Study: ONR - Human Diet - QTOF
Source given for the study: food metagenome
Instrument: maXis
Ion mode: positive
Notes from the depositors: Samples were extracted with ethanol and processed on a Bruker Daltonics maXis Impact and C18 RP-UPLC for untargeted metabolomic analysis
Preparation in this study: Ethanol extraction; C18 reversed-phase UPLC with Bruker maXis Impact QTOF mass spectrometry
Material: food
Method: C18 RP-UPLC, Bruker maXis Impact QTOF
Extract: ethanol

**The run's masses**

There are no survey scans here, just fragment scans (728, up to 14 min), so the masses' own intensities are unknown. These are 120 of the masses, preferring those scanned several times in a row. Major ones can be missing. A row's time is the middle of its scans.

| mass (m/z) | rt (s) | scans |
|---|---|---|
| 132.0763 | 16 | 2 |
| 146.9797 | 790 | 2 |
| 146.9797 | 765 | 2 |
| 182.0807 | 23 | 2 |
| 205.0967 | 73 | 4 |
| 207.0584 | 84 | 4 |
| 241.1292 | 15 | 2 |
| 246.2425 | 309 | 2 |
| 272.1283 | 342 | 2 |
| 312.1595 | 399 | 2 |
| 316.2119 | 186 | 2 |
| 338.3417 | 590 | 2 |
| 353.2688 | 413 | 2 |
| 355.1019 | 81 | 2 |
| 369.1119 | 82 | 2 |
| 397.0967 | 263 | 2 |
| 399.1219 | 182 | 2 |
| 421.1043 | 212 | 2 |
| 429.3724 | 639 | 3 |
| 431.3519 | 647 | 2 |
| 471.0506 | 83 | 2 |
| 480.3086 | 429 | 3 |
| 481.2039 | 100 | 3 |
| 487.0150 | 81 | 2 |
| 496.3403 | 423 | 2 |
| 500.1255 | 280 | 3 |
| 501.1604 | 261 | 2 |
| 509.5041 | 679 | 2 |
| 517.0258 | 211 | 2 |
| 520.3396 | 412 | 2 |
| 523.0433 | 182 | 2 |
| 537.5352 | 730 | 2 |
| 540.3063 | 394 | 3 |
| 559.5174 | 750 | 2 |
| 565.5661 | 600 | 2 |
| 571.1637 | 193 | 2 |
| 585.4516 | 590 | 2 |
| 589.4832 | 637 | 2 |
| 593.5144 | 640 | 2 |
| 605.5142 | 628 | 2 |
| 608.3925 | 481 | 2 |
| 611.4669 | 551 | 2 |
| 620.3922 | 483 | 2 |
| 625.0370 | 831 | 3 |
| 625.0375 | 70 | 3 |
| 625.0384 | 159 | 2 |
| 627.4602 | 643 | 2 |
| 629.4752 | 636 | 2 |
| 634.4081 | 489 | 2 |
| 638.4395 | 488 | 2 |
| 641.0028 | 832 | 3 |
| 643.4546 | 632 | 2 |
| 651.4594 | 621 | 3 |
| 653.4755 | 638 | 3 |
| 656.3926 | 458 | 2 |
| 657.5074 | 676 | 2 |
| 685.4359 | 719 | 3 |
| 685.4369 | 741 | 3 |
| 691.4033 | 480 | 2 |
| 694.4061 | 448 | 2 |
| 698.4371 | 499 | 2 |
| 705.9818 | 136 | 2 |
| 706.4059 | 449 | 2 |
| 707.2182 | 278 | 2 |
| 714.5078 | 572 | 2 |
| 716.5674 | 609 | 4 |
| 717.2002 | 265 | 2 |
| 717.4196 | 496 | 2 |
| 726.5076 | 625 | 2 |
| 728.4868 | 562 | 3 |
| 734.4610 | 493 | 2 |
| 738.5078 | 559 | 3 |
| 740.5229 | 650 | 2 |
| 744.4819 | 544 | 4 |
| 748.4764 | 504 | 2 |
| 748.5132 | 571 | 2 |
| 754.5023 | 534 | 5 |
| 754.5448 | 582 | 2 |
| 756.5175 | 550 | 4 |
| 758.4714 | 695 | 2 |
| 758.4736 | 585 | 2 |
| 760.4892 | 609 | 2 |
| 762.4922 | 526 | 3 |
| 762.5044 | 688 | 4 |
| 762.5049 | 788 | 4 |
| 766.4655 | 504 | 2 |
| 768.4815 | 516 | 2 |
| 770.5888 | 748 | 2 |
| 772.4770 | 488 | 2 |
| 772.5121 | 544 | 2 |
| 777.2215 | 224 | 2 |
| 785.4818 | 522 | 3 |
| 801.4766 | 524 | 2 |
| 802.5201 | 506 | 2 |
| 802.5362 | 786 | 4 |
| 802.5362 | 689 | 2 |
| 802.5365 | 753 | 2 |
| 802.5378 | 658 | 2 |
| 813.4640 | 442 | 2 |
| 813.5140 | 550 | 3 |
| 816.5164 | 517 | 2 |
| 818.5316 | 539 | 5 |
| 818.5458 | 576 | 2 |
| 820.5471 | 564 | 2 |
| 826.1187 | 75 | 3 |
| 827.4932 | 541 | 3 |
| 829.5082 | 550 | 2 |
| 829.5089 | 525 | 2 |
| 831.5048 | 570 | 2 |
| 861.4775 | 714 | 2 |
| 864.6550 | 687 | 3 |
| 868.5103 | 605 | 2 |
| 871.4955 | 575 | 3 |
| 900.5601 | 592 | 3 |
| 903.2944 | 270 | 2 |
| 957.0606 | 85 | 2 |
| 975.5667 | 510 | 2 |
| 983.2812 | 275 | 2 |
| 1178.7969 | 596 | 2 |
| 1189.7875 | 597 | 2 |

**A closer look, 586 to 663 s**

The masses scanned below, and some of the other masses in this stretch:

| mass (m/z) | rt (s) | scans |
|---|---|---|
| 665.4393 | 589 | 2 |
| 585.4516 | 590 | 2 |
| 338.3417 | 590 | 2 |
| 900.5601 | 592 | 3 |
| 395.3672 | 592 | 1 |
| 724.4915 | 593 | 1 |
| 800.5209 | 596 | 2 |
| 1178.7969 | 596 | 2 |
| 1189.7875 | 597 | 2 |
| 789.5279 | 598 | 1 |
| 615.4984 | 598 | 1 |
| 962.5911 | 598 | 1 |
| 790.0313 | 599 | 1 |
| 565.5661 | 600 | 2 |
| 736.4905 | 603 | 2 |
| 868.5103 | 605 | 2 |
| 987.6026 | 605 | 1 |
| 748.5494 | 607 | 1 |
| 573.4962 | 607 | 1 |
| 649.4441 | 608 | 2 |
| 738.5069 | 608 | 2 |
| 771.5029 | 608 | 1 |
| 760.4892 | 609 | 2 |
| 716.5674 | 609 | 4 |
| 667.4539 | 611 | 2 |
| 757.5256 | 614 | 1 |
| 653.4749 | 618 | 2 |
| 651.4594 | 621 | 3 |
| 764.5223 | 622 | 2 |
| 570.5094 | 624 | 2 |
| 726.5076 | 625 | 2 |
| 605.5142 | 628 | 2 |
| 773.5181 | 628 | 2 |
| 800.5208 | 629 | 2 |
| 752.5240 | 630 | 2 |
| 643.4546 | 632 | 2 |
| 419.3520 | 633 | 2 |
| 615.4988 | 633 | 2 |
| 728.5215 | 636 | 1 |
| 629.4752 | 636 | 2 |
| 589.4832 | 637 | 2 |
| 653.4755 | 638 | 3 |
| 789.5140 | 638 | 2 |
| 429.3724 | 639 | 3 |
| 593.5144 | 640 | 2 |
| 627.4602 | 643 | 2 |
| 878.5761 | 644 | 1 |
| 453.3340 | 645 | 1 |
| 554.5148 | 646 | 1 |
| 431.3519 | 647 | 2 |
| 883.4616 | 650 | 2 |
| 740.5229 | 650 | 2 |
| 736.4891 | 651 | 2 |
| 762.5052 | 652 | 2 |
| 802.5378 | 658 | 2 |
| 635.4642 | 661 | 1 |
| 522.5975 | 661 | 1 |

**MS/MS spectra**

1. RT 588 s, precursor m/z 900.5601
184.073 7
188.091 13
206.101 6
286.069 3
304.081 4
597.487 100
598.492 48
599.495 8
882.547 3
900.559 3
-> Likely formula C47H82NO13P ([M+H]+, ion C47H83NO13P+).
Fragment ions:
- 900.559: C47H83NO13P+ precursor
- 597.487: C39H65O4+
- 206.101: C8H16NO5+
- 188.091: C8H14NO4+

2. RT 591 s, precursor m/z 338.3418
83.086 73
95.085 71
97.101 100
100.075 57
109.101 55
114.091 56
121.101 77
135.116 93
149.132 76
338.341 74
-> Likely formula C22H43NO ([M+H]+, ion C22H44NO+).
Fragment ions:
- 338.341: C22H44NO+ precursor
- 149.132: C11H17+
- 135.116: C10H15+
- 121.101: C9H13+
- 114.091: C6H12NO+
- 109.101: C8H13+
- 100.075: C5H10NO+
- 97.101: C7H13+
- 95.085: C7H11+
- 83.086: C6H11+

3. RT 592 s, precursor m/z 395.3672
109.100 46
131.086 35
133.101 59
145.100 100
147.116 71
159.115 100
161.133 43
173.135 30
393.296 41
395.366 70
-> Best ion formula, uncertain: C29H47+.
Fragment ions:
- 395.366: C29H47+ precursor
- 161.133: C12H17+
- 147.116: C11H15+
- 145.100: C11H13+
- 133.101: C10H13+
- 131.086: C10H11+
- 109.100: C8H13+
Structure candidates, most likely first:
- Ikshusterol, CCC(CCC(C)C1CCC2C3C(O)C=C4CC(O)CCC4(C)C3CCC12C)C(C)C as [M+H-2H2O]+: 0.19
- Stigmast-4-ene-3,6-diol, CCC(CCC(C)C1CCC2C3CC(O)C4=CC(O)CCC4(C)C3CCC12C)C(C)C as [M+H-2H2O]+: 0.04
- CCC(CCC(C)C1CCC2C3C=CC4=CC=CCC4(C)C3CCC12C)C(C)C as [M+H]+: 0.04
- not listed: 0.73

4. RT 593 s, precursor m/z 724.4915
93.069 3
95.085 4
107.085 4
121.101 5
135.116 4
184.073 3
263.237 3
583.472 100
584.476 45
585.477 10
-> Level 3: PE 35:5 | C40H70NO8P | [M+H]+.
Fragment ions:
- 583.472: C38H63O4+
- 135.116: C10H15+
- 121.101: C9H13+
- 107.085: C8H11+

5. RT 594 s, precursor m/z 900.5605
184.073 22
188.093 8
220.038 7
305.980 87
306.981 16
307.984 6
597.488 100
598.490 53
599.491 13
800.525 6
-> Best ion formula, uncertain: C47H83NO13P+.
Fragment ions:
- 597.488: C39H65O4+

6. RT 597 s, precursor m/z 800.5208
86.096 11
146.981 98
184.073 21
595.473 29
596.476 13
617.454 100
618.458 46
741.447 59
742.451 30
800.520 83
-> The ion is C44H76NNaO8P+.
Fragment ions:
- 800.520: C44H76NNaO8P+ precursor
- 742.451: C41H68NaO8P+•
- 741.447: C41H67NaO8P+
- 146.981: C2H5NaO4P+
- 86.096: C5H12N+

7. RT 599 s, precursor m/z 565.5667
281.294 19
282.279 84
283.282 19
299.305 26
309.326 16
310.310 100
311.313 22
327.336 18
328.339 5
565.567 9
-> Tentatively N-[2-(hexadecanoylamino)ethyl]octadecanamide, CCCCCCCCCCCCCCCCCC(=O)NCCNC(=O)CCCCCCCCCCCCCCC or a related isomer (C36H72N2O2, [M+H]+). Class: Fatty Acyls.
Fragment ions:
- 565.567: C36H73N2O2+ precursor
- 327.336: C20H43N2O+
- 310.310: C20H40NO+
- 309.326: C20H41N2+
- 299.305: C18H39N2O+
- 282.279: C18H36NO+
- 281.294: C18H37N2+
Structure candidates for C36H72N2O2 [M+H]+, most likely first:
- N-[2-(hexadecanoylamino)ethyl]octadecanamide, CCCCCCCCCCCCCCCCCC(=O)NCCNC(=O)CCCCCCCCCCCCCCC: 0.49
- not listed: 0.51

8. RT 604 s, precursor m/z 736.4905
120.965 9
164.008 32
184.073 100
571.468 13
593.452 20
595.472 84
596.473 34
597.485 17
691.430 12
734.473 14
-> The ion is C41H71NO8P+.
Fragment ions:
- 691.430: C39H64O8P+
- 597.485: C39H65O4+
- 595.472: C39H63O4+
- 593.452: C32H66O7P+
- 571.468: C37H63O4+

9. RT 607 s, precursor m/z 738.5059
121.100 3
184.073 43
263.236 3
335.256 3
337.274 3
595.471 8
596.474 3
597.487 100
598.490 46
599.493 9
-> The ion is C41H73NO8P+. Class: Glycerophospholipids.
Fragment ions:
- 597.487: C39H65O4+

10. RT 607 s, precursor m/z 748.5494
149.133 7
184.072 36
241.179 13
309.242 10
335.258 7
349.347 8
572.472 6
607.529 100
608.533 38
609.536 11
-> Best ion formula, uncertain: C40H79NO9P+.
Fragment ions:
- 607.529: C38H71O5+
- 349.347: C24H45O+
- 335.258: C21H35O3+
- 309.242: C19H33O3+
- 241.179: C14H25O3+
- 149.133: C11H17+

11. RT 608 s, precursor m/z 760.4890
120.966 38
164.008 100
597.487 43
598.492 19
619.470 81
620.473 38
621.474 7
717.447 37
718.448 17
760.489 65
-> The ion is C41H72NNaO8P+.
Fragment ions:
- 760.489: C41H72NNaO8P+ precursor
- 717.447: C39H67NaO8P+
- 597.487: C39H65O4+
- 164.008: C2H8NNaO4P+

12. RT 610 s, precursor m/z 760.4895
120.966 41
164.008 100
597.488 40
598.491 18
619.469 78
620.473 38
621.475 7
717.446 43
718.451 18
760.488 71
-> Likely formula C41H72NO8P ([M+Na]+, ion C41H72NNaO8P+).
Fragment ions:
- 760.488: C41H72NNaO8P+ precursor
- 717.446: C39H67NaO8P+
- 597.488: C39H65O4+
- 164.008: C2H8NNaO4P+

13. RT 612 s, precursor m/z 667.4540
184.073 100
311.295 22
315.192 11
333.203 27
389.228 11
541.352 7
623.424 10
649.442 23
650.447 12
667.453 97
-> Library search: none. No formula scored well. Neutral losses: H2O to 649.442.

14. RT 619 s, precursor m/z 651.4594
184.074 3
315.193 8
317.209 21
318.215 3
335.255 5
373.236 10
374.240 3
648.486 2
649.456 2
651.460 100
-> Best ion formula, uncertain: C39H64NaO6+.
Fragment ions:
- 651.460: C39H64NaO6+ precursor
- 373.236: C23H33O4+
- 335.255: C19H36NaO3+
- 315.193: C18H28NaO3+

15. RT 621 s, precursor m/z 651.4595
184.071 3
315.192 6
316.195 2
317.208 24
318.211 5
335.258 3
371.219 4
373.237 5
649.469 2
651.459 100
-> Best ion formula, uncertain: C39H64NaO6+.
Fragment ions:
- 651.459: C39H64NaO6+ precursor
- 373.237: C23H33O4+
- 335.258: C21H35O3+
- 317.208: C18H30NaO3+
- 315.192: C18H28NaO3+

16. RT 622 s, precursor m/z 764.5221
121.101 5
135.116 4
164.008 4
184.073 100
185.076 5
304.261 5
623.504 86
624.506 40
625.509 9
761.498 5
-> The ion is C43H75NO8P+. Class: Glycerophospholipids.
Fragment ions:
- 623.504: C41H67O4+
- 121.101: C9H13+

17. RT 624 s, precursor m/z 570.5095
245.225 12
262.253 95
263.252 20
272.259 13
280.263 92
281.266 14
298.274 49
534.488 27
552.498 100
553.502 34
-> Likely formula C34H67NO5 ([M+H]+, ion C34H68NO5+).
Fragment ions:
- 552.498: C34H66NO4+
- 534.488: C34H64NO3+
- 298.274: C18H36NO2+
- 280.263: C18H34NO+
- 262.253: C18H32N+
- 245.225: C18H29+

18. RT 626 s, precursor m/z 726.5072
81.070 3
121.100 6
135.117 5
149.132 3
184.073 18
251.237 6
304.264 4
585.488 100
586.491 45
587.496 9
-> The ion is C40H73NO8P+. Class: Glycerophospholipids.
Fragment ions:
- 585.488: C38H65O4+
- 304.264: C20H34NO+
- 251.237: C17H31O+
- 135.117: C10H15+
- 121.100: C9H13+

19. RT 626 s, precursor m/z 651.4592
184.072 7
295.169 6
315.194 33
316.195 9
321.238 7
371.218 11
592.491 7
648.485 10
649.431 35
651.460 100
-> The ion is C39H64NaO6+. A better scan would help confirm this.
Fragment ions:
- 651.460: C39H64NaO6+ precursor
- 371.218: C21H32NaO4+
- 321.238: C18H34NaO3+
- 295.169: C20H23O2+

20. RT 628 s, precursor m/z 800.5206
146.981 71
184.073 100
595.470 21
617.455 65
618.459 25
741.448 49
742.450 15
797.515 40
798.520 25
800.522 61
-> The ion is C44H76NNaO8P+.
Fragment ions:
- 800.522: C44H76NNaO8P+ precursor
- 741.448: C41H67NaO8P+
- 146.981: C2H5NaO4P+

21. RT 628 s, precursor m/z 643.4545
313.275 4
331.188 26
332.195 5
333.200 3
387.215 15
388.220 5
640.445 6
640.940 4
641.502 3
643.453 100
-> Best ion formula, uncertain: C37H64NaO7+.
Fragment ions:
- 643.453: C37H64NaO7+ precursor
- 387.215: C21H32NaO5+
- 332.195: C18H29NaO4+•

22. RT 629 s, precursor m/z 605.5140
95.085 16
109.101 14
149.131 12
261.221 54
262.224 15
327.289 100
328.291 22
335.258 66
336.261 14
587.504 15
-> Likely formula C38H68O5 ([M+H]+, ion C38H69O5+).
Fragment ions:
- 587.504: C38H67O4+
- 335.258: C21H35O3+
- 327.289: C20H39O3+
- 261.221: C18H29O+
- 109.101: C8H13+
- 95.085: C7H11+

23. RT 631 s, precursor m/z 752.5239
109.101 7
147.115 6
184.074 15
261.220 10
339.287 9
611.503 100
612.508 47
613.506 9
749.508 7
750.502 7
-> The ion is C42H75NO8P+.
Fragment ions:
- 611.503: C40H67O4+
- 339.287: C21H39O3+
- 261.220: C18H29O+
- 109.101: C8H13+

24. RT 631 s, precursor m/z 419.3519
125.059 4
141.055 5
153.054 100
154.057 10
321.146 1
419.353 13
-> Likely formula C27H46O3 ([M+H]+, ion C27H47O3+).
Fragment ions:
- 419.353: C27H47O3+ precursor
- 153.054: C8H9O3+
- 141.055: C7H9O3+
- 125.059: C7H9O2+
Structure candidates for C27H46O3 [M+H]+, most likely first:
- CCCCCCCCCCCCCCCCCCCCC1=CC(=O)C=C(OC)C1=O (in silico): 0.08
- COc1c(O)cc(O)cc1CCC(C)CCCC(C)CCCC(C)CCC=C(C)C: 0.04
- not listed: 0.88

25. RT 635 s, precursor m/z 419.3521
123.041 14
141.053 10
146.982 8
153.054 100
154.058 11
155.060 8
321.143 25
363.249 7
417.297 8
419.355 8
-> Likely formula C27H46O3 ([M+H]+, ion C27H47O3+). A better scan would help confirm this.
Fragment ions:
- 419.355: C27H47O3+ precursor
- 153.054: C8H9O3+
Structure candidates for C27H46O3 [M+H]+, most likely first:
- CCCCCCCCCCCCCCCCCCCCC1=CC(=O)C=C(OC)C1=O (in silico): 0.07
- COc1c(O)cc(O)cc1CCC(C)CCCC(C)CCCC(C)CCC=C(C)C: 0.03
- not listed: 0.90

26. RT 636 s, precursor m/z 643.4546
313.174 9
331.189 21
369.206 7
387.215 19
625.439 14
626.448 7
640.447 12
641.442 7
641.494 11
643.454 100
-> Best ion formula, uncertain: C37H64NaO7+.

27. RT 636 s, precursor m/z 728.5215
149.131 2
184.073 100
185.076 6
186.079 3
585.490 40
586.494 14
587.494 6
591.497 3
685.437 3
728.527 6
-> PC 32:3, C40H74NO8P, [M+H]+; phosphatidylcholine by its class-specific fragments.

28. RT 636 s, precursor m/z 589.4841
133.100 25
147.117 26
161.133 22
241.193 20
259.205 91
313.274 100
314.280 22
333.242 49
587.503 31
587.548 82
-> Likely formula C37H64O5 ([M+H]+, ion C37H65O5+). A better scan would help confirm this.
Fragment ions:
- 333.242: C21H33O3+
- 313.274: C19H37O3+
- 259.205: C18H27O+
- 161.133: C12H17+
- 147.117: C11H15+
- 133.100: C10H13+

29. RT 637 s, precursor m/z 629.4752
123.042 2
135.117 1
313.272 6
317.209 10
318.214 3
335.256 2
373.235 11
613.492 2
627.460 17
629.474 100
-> Best ion formula, uncertain: C37H66NaO6+.
Fragment ions:
- 629.474: C37H66NaO6+ precursor
- 373.235: C21H34NaO4+
- 317.209: C18H30NaO3+
- 313.272: C19H37O3+
- 135.117: C10H15+
- 123.042: C5H8NaO2+

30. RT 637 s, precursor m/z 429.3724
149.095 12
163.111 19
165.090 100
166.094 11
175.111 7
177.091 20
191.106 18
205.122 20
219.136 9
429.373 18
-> The ion is C29H49O2+.
Fragment ions:
- 429.373: C29H49O2+ precursor
- 205.122: C13H17O2+
- 191.106: C12H15O2+
- 177.091: C11H13O2+
- 175.111: C12H15O+
- 165.090: C10H13O2+
- 163.111: C11H15O+
- 149.095: C10H13O+
Structure candidates for C29H48O2 [M+H]+, most likely first:
- Cc1c(C)c2c(c(C)c1O)CCC(C)(C=CCC(C)CCCC(C)CCCC(C)C)O2: 0.26
- not listed: 0.74

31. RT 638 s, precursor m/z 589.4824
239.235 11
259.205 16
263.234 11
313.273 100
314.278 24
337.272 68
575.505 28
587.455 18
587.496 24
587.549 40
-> Likely formula C37H64O5 ([M+H]+, ion C37H65O5+).
Fragment ions:
- 337.272: C21H37O3+
- 313.273: C19H37O3+
- 259.205: C18H27O+
- 239.235: C16H31O+

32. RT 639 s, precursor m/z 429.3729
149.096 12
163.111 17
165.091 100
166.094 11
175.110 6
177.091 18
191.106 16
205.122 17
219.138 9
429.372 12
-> Likely formula C29H48O2 ([M+H]+, ion C29H49O2+).
Fragment ions:
- 429.372: C29H49O2+ precursor
- 219.138: C14H19O2+
- 205.122: C13H17O2+
- 191.106: C12H15O2+
- 177.091: C11H13O2+
- 175.110: C12H15O+
- 165.091: C10H13O2+
- 163.111: C11H15O+
- 149.096: C10H13O+

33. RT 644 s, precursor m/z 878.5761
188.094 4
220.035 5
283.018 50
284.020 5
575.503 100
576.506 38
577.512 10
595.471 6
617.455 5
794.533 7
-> Likely formula C45H84NO13P ([M+H]+, ion C45H85NO13P+).
Fragment ions:
- 794.533: C44H77NO9P+
- 617.455: C34H66O7P+
- 575.503: C37H67O4+
- 220.035: C7H11NO5P+

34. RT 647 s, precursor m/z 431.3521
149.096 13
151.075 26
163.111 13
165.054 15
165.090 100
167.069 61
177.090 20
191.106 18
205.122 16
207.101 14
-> Best ion formula, uncertain: C28H47O3+. A better scan would help confirm this.
Fragment ions:
- 207.101: C12H15O3+
- 205.122: C13H17O2+
- 191.106: C12H15O2+
- 177.090: C11H13O2+
- 167.069: C9H11O3+
- 165.090: C10H13O2+
- 165.054: C9H9O3+
- 163.111: C11H15O+
- 151.075: C9H11O2+
- 149.096: C10H13O+
Structure candidates for C28H46O3 [M+H]+, most likely first:
- CC1=C(C)C2=C(CCC(C)(CCCC(C)CCCC(C)CCCC(C)C)O2)C(=O)C1=O: 0.07
- CC(=CCC1=C(O)C(C)=C(C)C(=O)C1=O)CCCC(C)CCCC(C)CCCC(C)C: 0.04
- Cc1c(O)cc2c(c1C)OC(C)(CCCC(C)CCCC(C)CCCC(C)C)CC2=O: 0.03
- not listed: 0.86

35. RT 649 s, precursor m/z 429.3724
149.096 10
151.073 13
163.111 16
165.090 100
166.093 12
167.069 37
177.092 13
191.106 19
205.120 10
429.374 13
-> The ion is C29H49O2+. A better scan would help confirm this.
Fragment ions:
- 429.374: C29H49O2+ precursor
- 191.106: C12H15O2+
- 177.092: C11H13O2+
- 165.090: C10H13O2+
- 163.111: C11H15O+
- 149.096: C10H13O+

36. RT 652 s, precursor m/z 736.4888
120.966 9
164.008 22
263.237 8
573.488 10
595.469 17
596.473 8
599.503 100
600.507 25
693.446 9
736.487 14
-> Likely formula C39H72NO8P ([M+Na]+, ion C39H72NNaO8P+).
Fragment ions:
- 736.487: C39H72NNaO8P+ precursor
- 693.446: C37H67NaO8P+
- 573.488: C37H65O4+
- 263.237: C18H31O+
- 164.008: C2H8NNaO4P+

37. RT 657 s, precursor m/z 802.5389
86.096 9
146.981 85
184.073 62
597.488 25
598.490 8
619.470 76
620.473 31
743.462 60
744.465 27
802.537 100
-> Likely formula C44H78NO8P ([M+Na]+, ion C44H78NNaO8P+). Class: Glycerophospholipids.
Fragment ions:
- 802.537: C44H78NNaO8P+ precursor
- 743.462: C41H69NaO8P+
- 597.488: C39H65O4+
- 146.981: C2H5NaO4P+
- 86.096: C5H12N+

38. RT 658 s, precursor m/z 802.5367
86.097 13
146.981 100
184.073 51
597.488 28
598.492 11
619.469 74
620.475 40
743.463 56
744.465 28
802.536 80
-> Likely formula C44H78NO8P ([M+Na]+, ion C44H78NNaO8P+).
Fragment ions:
- 802.536: C44H78NNaO8P+ precursor
- 744.465: C41H70NaO8P+•
- 743.463: C41H69NaO8P+
- 620.475: C35H68NNaO4P+
- 146.981: C2H5NaO4P+
- 86.097: C5H12N+

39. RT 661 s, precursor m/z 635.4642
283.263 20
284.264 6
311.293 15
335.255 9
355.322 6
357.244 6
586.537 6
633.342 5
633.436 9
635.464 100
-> Best ion formula, uncertain: C39H64NaO5+. A better scan would help confirm this.

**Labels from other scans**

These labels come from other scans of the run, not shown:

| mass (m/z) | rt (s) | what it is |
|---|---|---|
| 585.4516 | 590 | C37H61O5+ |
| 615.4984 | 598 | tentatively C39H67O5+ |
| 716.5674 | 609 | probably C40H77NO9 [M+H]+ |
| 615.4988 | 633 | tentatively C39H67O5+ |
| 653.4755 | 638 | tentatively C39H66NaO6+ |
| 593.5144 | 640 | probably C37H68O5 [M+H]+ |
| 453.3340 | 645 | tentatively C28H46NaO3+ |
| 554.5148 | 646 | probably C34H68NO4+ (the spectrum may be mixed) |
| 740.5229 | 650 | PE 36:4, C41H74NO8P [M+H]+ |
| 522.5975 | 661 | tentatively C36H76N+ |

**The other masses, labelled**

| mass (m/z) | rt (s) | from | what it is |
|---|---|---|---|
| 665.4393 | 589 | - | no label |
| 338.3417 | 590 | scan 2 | probably C22H43NO [M+H]+ |
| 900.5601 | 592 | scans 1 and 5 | probably C47H82NO13P [M+H]+ |
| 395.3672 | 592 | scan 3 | tentatively C29H47+ |
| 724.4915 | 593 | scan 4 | PE 35:5, C40H70NO8P [M+H]+ |
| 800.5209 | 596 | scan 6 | C44H76NNaO8P+ |
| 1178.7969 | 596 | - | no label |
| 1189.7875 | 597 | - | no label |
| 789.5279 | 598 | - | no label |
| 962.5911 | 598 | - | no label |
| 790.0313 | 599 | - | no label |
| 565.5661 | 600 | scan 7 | tentatively N-[2-(hexadecanoylamino)ethyl]octadecanamide or an isomer, C36H72N2O2 [M+H]+, usually a lab contaminant |
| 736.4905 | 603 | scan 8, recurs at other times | C41H71NO8P+ (perhaps background, or a peak's tail) |
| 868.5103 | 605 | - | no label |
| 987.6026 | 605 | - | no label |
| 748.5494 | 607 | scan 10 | tentatively C40H79NO9P+ |
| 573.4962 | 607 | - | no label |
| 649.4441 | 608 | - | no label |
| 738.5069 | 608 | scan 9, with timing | probably [M+H]+ of the molecule that gives 760.4892 (C41H72NO8P) |
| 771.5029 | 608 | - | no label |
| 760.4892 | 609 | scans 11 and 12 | probably C41H72NO8P [M+Na]+ |
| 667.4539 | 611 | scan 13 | no label |
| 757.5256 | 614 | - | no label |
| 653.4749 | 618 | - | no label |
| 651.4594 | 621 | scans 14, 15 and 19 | tentatively C39H64NaO6+ |
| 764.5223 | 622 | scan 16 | C43H75NO8P+ |
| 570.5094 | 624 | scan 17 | probably C34H67NO5 [M+H]+ |
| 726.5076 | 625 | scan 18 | C40H73NO8P+ |
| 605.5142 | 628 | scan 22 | probably C38H68O5 [M+H]+ |
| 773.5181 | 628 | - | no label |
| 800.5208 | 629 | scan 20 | C44H76NNaO8P+ |
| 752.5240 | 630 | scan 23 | C42H75NO8P+ |
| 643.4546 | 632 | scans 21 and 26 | tentatively C37H64NaO7+ |
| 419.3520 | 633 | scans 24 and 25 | probably C27H46O3 [M+H]+ |
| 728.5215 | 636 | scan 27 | PC 32:3, C40H74NO8P [M+H]+ |
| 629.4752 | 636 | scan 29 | tentatively C37H66NaO6+ |
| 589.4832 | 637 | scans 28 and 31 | probably C37H64O5 [M+H]+ |
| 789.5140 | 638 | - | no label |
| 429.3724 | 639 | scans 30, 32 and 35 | probably C29H48O2 [M+H]+ |
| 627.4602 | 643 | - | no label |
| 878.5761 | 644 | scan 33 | probably C45H84NO13P [M+H]+ |
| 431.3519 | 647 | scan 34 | tentatively C28H47O3+ |
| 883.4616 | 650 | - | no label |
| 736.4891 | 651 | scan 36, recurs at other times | probably C39H72NO8P [M+Na]+ (perhaps background, or a peak's tail) |
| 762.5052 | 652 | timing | probably [M+Na]+ of the molecule that gives 740.5229 (PE 36:4) |
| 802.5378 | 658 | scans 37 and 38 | probably C44H78NO8P [M+Na]+ |
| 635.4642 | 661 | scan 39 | tentatively C39H64NaO5+ |

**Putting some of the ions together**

- At 609 s, 2 masses probably come from one molecule, C41H72NO8P: 760.4892 [M+Na]+ and 738.5069 [M+H]+.
- At 650 s, 2 masses probably come from one molecule, PE 36:4 (C41H74NO8P): 740.5229 [M+H]+ and 762.5052 [M+Na]+.